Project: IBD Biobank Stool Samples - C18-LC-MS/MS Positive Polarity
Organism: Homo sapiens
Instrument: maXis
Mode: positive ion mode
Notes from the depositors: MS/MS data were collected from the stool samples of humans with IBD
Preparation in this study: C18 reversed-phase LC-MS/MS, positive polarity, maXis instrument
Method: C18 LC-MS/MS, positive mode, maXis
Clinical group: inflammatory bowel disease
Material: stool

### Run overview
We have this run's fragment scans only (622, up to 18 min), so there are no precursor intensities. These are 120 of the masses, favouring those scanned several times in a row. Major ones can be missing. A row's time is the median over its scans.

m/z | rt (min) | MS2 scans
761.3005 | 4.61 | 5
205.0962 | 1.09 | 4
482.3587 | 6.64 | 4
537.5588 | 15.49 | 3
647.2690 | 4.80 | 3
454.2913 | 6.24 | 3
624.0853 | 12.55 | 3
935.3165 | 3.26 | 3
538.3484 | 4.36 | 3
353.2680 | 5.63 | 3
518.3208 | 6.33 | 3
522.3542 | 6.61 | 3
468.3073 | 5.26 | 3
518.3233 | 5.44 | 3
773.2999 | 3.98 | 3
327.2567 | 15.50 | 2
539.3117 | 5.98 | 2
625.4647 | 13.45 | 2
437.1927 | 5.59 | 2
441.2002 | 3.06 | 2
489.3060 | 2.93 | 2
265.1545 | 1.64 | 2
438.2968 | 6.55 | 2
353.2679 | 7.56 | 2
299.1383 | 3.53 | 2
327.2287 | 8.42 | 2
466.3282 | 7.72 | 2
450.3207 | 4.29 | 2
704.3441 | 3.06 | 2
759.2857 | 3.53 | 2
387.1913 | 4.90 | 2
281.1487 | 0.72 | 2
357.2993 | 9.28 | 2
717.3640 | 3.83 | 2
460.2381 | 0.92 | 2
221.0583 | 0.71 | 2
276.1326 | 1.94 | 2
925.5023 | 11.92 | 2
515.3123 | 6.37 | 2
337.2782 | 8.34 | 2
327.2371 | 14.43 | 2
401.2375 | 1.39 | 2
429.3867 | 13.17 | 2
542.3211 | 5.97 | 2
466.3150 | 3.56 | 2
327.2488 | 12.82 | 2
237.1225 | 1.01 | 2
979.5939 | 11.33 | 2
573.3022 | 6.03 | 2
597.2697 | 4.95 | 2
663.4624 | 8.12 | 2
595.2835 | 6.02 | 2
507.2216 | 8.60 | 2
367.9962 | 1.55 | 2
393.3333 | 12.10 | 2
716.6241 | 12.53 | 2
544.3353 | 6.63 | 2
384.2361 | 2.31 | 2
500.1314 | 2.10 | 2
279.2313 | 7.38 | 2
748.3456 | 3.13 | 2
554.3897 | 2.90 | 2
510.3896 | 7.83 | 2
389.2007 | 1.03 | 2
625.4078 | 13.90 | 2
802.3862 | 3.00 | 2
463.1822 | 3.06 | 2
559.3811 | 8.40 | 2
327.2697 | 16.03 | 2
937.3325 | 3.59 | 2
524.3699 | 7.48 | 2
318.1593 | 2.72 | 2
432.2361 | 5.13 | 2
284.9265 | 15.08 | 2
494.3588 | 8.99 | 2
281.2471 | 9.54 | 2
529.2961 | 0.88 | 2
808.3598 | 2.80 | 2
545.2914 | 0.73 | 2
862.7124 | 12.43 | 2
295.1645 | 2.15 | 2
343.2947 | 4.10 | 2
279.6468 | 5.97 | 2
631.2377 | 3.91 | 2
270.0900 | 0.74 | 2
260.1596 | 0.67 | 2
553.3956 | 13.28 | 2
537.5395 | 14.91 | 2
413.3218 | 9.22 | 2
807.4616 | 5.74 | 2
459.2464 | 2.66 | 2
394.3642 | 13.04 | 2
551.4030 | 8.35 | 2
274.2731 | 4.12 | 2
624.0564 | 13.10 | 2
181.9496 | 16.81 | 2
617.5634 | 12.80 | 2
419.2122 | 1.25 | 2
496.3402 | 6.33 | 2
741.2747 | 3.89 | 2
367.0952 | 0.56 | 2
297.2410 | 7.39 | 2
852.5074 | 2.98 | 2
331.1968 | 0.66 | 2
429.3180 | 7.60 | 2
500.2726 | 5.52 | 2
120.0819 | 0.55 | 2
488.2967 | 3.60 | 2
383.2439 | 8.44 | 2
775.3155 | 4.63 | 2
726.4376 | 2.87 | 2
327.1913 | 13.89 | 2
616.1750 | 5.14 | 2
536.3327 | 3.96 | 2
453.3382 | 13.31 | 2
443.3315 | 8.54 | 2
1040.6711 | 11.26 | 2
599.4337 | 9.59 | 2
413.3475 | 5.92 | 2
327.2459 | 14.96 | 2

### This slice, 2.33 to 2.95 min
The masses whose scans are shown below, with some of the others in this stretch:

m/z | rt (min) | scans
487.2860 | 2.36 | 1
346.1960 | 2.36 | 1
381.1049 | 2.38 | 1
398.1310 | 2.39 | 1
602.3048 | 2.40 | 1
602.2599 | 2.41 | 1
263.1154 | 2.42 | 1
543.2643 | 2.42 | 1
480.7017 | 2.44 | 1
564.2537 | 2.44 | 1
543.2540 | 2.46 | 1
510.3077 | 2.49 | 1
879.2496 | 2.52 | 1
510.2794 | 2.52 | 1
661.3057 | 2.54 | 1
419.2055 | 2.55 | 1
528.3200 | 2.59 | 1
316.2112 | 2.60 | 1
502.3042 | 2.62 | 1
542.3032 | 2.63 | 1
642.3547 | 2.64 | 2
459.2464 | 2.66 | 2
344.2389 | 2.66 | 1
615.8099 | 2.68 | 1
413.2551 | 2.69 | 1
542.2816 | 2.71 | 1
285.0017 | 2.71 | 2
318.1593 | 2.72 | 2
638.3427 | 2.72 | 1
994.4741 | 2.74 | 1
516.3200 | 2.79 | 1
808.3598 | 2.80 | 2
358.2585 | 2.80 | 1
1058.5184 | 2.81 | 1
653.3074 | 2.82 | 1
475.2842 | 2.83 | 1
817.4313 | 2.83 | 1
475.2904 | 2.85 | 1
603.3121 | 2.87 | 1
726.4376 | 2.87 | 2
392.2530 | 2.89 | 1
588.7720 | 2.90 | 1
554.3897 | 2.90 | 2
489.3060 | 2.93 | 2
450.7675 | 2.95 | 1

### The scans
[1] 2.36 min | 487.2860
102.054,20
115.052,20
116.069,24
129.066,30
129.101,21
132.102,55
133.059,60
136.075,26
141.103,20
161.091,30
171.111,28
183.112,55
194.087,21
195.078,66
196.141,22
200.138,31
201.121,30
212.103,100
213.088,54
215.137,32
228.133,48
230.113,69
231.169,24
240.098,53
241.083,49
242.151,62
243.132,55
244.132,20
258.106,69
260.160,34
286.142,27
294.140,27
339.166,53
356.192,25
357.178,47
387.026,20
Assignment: Fragments with one fitting formula: 161.091 C6H13N2O3+, 141.103 C7H13N2O+, 102.054 C4H8NO2+. No formula scored well. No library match.

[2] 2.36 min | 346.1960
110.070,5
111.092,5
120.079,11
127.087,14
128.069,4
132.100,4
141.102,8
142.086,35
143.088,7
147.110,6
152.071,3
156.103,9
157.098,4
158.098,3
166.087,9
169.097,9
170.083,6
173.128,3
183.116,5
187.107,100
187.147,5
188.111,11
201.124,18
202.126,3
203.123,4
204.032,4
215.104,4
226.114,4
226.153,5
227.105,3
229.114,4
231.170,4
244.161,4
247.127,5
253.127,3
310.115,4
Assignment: C15H28N3O6+; most likely C15H27N3O6 as [M+H]+. No structure assigned.
Peak formulas, by exact mass: m/z 110.070 C5H8N3+; m/z 111.092 C6H11N2+; m/z 120.079 C8H10N+; m/z 127.087 C6H11N2O+; m/z 141.102 C7H13N2O+; m/z 142.086 C7H12NO2+; m/z 156.103 C8H14NO2+; m/z 166.087 C9H12NO2+; m/z 169.097 C8H13N2O2+; m/z 183.116 C14H15+; m/z 187.107 C8H15N2O3+; m/z 187.147 C14H19+; m/z 201.124 C9H17N2O3+; m/z 215.104 C9H15N2O4+; m/z 231.170 C11H23N2O3+; m/z 247.127 C10H19N2O5+ loss of C5H9NO

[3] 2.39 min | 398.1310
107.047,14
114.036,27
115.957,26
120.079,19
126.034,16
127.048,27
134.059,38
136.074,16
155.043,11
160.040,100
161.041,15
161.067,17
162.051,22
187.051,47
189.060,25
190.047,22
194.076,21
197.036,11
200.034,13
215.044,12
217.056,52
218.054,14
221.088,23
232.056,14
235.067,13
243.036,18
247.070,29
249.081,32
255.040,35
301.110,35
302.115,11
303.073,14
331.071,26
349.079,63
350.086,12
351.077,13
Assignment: Ion formula probably C18H19F3N3O4+.
Peak formulas, by exact mass: m/z 107.047 C5H5N3+•; m/z 114.036 C2H6F2NO2+; m/z 127.048 C3H6F3N2+; m/z 155.043 C4H6F3N2O+; m/z 217.056 C12H7F2N2+; m/z 221.088 C12H11F2N2+; m/z 243.036 C10H6F3N2O2+; m/z 255.040 C16H6F3+; m/z 303.073 C16H10F3N2O+; m/z 331.071 C17H10F3N2O2+; m/z 349.079 C17H12F3N2O3+; m/z 350.086 C17H13F3N2O3+•

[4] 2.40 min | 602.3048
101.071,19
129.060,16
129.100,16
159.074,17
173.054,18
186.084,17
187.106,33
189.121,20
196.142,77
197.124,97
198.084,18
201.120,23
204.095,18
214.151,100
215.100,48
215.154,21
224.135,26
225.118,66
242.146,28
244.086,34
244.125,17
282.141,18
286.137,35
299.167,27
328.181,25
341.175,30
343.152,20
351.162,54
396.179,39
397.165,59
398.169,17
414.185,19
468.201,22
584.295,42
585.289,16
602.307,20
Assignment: C30H39F3N7O3+ fits the precursor's mass; [M+H]+ of C30H38F3N7O3. Structure not assigned.
Peak formulas, by exact mass: m/z 101.071 C4H9N2O+; m/z 159.074 C4H10F3N2O+; m/z 173.054 C4H8F3N2O2+; m/z 189.121 C9H15F2N2+; m/z 197.124 C8H16F3N2+; m/z 214.151 C8H19F3N3+; m/z 224.135 C9H17F3N3+; m/z 225.118 C12H15F2N2+; m/z 244.086 C16H10N3+; m/z 468.201 C25H25F3N5O+; m/z 584.295 C30H37F3N7O2+ loss of H2O; m/z 602.307 C30H39F3N7O3+ (precursor)

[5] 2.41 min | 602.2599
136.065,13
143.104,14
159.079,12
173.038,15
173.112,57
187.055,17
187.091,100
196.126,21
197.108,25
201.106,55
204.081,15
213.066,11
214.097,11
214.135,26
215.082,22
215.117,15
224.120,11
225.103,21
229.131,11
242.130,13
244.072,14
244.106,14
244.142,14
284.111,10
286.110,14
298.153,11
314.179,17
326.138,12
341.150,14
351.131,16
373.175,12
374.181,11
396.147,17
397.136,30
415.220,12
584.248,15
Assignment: Ion C30H33FN9O4+; neutral C30H32FN9O4, RDBE 19; structure open.
Peak formulas, by exact mass: m/z 187.091 C13H12F+; m/z 284.111 C9H14N7O4+; m/z 584.248 C30H31FN9O3+ loss of H2O

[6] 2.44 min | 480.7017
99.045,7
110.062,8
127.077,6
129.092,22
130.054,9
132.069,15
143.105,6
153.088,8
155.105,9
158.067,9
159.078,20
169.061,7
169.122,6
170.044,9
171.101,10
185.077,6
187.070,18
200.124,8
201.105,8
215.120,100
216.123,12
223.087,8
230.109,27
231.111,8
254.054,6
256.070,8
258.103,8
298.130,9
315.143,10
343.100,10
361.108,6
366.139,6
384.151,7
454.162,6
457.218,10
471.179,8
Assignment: Fragments with one fitting formula: 129.092 C7H13O2+, 99.045 C5H7O2+. No formula scored well. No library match.

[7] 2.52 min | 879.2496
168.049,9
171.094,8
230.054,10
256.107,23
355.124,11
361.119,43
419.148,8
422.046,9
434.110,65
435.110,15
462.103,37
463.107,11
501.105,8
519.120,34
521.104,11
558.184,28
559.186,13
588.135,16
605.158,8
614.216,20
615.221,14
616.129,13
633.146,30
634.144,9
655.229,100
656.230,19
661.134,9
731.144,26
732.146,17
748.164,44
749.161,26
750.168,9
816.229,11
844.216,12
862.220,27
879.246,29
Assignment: Precursor loses NH3 to 862.220, H2O + NH3 to 844.216. No formula scored well. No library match.

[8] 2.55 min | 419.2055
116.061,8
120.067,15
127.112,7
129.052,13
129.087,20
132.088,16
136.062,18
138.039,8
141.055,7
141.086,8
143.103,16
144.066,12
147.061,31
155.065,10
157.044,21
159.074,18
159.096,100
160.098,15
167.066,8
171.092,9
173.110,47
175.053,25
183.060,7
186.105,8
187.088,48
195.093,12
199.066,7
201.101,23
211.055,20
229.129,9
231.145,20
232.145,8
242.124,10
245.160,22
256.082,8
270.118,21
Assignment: Fragments with one fitting formula: 144.066 C6H10NO3+. No formula scored well. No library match.

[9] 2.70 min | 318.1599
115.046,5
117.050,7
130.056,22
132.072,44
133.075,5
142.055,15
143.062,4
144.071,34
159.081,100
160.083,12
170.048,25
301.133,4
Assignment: No formula scored well. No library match.

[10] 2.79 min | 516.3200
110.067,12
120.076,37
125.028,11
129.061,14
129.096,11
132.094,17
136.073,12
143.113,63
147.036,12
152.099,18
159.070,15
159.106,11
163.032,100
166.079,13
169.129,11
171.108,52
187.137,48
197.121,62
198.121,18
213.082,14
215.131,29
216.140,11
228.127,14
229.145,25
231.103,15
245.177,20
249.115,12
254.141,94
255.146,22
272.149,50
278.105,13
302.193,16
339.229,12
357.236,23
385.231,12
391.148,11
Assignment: Ion formula probably C27H42N5O5+. This ion alone may not settle the call.
Peak formulas, by exact mass: m/z 120.076 C3H10N3O2+; m/z 132.094 C10H12+•; m/z 187.137 C13H17N+•; m/z 197.121 C14H15N+•; m/z 215.131 C14H17NO+•; m/z 216.140 C14H18NO+; m/z 228.127 C14H16N2O+•; m/z 245.177 C14H21N4+; m/z 249.115 C17H15NO+•; m/z 254.141 C14H16N5+; m/z 357.236 C18H33N2O5+; m/z 385.231 C17H31N5O5+•

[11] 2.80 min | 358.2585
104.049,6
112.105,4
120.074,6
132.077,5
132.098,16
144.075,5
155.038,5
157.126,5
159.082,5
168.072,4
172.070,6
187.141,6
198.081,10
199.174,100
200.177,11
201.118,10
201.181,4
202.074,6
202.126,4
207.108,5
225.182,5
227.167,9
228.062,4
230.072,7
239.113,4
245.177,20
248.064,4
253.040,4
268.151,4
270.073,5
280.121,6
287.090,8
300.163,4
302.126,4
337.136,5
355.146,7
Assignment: Ion formula probably C19H36NO5+. Much of the strong signal is not assigned to this ion.

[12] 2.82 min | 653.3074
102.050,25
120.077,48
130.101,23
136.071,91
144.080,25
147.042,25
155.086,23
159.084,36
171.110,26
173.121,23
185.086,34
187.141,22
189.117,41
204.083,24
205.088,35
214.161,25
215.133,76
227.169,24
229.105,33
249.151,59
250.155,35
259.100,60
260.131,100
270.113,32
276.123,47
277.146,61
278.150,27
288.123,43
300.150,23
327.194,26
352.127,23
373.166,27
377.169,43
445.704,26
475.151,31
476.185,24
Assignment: Fragments with one fitting formula: 155.086 C12H11+, 144.080 C10H10N+. No formula scored well. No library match.

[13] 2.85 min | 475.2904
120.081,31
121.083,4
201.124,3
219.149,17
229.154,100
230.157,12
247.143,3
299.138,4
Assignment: C25H39N4O5+; most likely C25H38N4O5 as [M+H]+. No structure assigned.
Possible structures for C25H38N4O5 [M+H]+ (probability): 12% CCC(C)C(NC(=O)C1CCCN1C(=O)C(Cc1ccccc1)NC(=O)C(N)C(C)C)C(=O)O (in silico); 5% CC(C)CC(NC(=O)C1CCCN1C(=O)C(Cc1ccccc1)NC(=O)C(N)C(C)C)C(=O)O (in silico); 83% none of these
Peak formulas, by exact mass: m/z 120.081 C8H10N+; m/z 219.149 C13H19N2O+; m/z 229.154 C11H21N2O3+; m/z 299.138 C17H19N2O3+

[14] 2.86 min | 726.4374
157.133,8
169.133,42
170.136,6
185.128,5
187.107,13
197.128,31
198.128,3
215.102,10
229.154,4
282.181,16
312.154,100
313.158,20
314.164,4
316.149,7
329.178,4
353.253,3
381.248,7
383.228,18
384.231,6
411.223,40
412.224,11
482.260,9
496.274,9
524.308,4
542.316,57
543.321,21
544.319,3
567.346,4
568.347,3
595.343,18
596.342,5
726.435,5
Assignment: C34H60N7O10+; most likely C34H59N7O10 as [M+H]+. No structure assigned.
Peak formulas, by exact mass: m/z 157.133 C8H17N2O+; m/z 169.133 C9H17N2O+; m/z 185.128 C9H17N2O2+; m/z 187.107 C8H15N2O3+; m/z 197.128 C10H17N2O2+; m/z 229.154 C11H21N2O3+; m/z 282.181 C14H24N3O3+; m/z 524.308 C25H42N5O7+; m/z 726.435 C34H60N7O10+ (precursor)

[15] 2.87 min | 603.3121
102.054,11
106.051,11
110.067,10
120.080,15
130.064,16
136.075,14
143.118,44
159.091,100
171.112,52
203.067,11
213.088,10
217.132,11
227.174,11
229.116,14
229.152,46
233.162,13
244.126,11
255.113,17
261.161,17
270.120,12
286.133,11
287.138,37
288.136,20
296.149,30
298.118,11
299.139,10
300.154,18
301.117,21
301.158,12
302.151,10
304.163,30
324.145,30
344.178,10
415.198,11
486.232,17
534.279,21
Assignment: Ion formula probably C29H43N6O8+.
Peak formulas, by exact mass: m/z 102.054 C4H8NO2+; m/z 106.051 C3H8NO3+; m/z 120.080 C8H10N+; m/z 136.075 C8H10NO+; m/z 143.118 C7H15N2O+; m/z 159.091 C10H11N2+; m/z 171.112 C8H15N2O2+; m/z 217.132 C13H17N2O+; m/z 227.174 C12H23N2O2+; m/z 229.116 C8H15N5O3+•; m/z 244.126 C5H18N5O6+; m/z 255.113 C15H15N2O2+; m/z 261.161 C15H21N2O2+; m/z 270.120 C10H16N5O4+; m/z 286.133 C19H16N3+; m/z 287.138 C16H19N2O3+; m/z 298.118 C16H16N3O3+; m/z 299.139 C17H19N2O3+; m/z 300.154 C13H22N3O5+; m/z 302.151 C16H20N3O3+; m/z 344.178 C10H26N5O8+; m/z 486.232 C24H32N5O6+; m/z 534.279 C27H40N3O8+ loss of C2H3N3

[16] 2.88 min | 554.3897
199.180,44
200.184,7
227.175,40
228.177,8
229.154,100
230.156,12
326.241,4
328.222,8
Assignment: C28H52N5O6+; most likely C28H51N5O6 as [M+H]+. No structure assigned. Likely class: Polypeptides.
Peak formulas, by exact mass: m/z 199.180 C11H23N2O+; m/z 227.175 C12H23N2O2+; m/z 229.154 C11H21N2O3+; m/z 328.222 C16H30N3O4+

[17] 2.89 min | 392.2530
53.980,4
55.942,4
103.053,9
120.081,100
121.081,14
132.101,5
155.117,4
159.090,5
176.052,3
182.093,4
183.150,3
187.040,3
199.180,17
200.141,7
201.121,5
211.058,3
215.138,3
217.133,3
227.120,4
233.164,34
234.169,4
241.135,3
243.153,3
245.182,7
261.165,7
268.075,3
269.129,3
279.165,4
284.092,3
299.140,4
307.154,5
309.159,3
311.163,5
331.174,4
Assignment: C21H34N3O4+; most likely C21H33N3O4 as [M+H]+. No structure assigned. Likely class: Polypeptides.
Possible structures for C21H33N3O4 [M+H]+ (probability): 10% Phe-Leu-Ile, CCC(C)C(NC(=O)C(CC(C)C)NC(=O)C(N)Cc1ccccc1)C(=O)O; 8% Phe-Ile-Ile, CCC(C)C(NC(=O)C(NC(=O)C(N)Cc1ccccc1)C(C)CC)C(=O)O; 5% Phe-Leu-Leu, CC(C)CC(NC(=O)C(CC(C)C)NC(=O)C(N)Cc1ccccc1)C(=O)O; 4% Phe-Ile-Leu, CCC(C)C(NC(=O)C(N)Cc1ccccc1)C(=O)NC(CC(C)C)C(=O)O; 73% none of these
Peak formulas, by exact mass: m/z 103.053 C8H7+; m/z 120.081 C8H10N+; m/z 132.101 C6H14NO2+; m/z 155.117 C8H15N2O+; m/z 199.180 C11H23N2O+; m/z 233.164 C14H21N2O+; m/z 261.165 C20H21+

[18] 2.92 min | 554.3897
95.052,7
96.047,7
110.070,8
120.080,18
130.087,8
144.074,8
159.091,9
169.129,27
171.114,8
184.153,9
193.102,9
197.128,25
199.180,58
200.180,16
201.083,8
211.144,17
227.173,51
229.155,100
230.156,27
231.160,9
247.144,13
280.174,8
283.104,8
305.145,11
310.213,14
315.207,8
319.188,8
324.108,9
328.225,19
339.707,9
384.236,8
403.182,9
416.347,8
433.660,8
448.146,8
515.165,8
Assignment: Ion formula probably C28H52N5O6+.
Peak formulas, by exact mass: m/z 120.080 C8H10N+; m/z 130.087 C6H12NO2+; m/z 159.091 C10H11N2+; m/z 171.114 C8H15N2O2+; m/z 193.102 C15H13+; m/z 197.128 C10H17N2O2+; m/z 199.180 C11H23N2O+; m/z 211.144 C11H19N2O2+; m/z 229.155 C11H21N2O3+; m/z 247.144 C14H19N2O2+; m/z 283.104 C11H15N4O5+; m/z 305.145 C11H21N4O6+; m/z 310.213 C16H28N3O3+; m/z 384.236 C20H34NO6+; m/z 416.347 C22H46N3O4+

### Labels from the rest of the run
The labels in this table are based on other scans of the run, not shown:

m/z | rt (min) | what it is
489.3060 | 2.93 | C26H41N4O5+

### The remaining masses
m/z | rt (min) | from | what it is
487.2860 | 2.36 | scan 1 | no label
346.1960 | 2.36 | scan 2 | probably C15H27N3O6 [M+H]+
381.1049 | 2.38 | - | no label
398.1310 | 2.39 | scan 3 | tentatively C18H19F3N3O4+
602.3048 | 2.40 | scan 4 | probably C30H38F3N7O3 [M+H]+
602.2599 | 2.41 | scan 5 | C30H33FN9O4+
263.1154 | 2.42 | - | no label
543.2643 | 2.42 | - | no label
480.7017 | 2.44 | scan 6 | no label
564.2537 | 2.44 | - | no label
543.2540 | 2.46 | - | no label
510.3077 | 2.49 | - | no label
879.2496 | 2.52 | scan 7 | no label
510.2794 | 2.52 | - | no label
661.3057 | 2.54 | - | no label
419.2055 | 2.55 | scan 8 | no label
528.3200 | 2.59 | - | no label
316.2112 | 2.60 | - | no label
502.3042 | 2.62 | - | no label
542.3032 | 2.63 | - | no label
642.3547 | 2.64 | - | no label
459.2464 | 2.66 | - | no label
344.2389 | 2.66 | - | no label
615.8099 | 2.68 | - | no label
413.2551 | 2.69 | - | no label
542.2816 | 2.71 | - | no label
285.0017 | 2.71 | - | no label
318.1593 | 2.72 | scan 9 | no label
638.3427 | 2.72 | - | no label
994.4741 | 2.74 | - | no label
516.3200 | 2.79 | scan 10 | tentatively C27H42N5O5+
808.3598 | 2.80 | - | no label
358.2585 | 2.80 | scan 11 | tentatively C19H36NO5+ (the spectrum may be mixed)
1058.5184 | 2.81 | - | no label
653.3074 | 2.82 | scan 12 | no label
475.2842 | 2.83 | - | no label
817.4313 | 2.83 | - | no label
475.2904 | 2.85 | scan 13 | probably C25H38N4O5 [M+H]+
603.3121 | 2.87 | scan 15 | tentatively C29H43N6O8+
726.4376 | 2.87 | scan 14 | probably C34H59N7O10 [M+H]+
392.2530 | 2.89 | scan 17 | probably C21H33N3O4 [M+H]+
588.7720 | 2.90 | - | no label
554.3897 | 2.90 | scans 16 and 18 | probably C28H51N5O6 [M+H]+
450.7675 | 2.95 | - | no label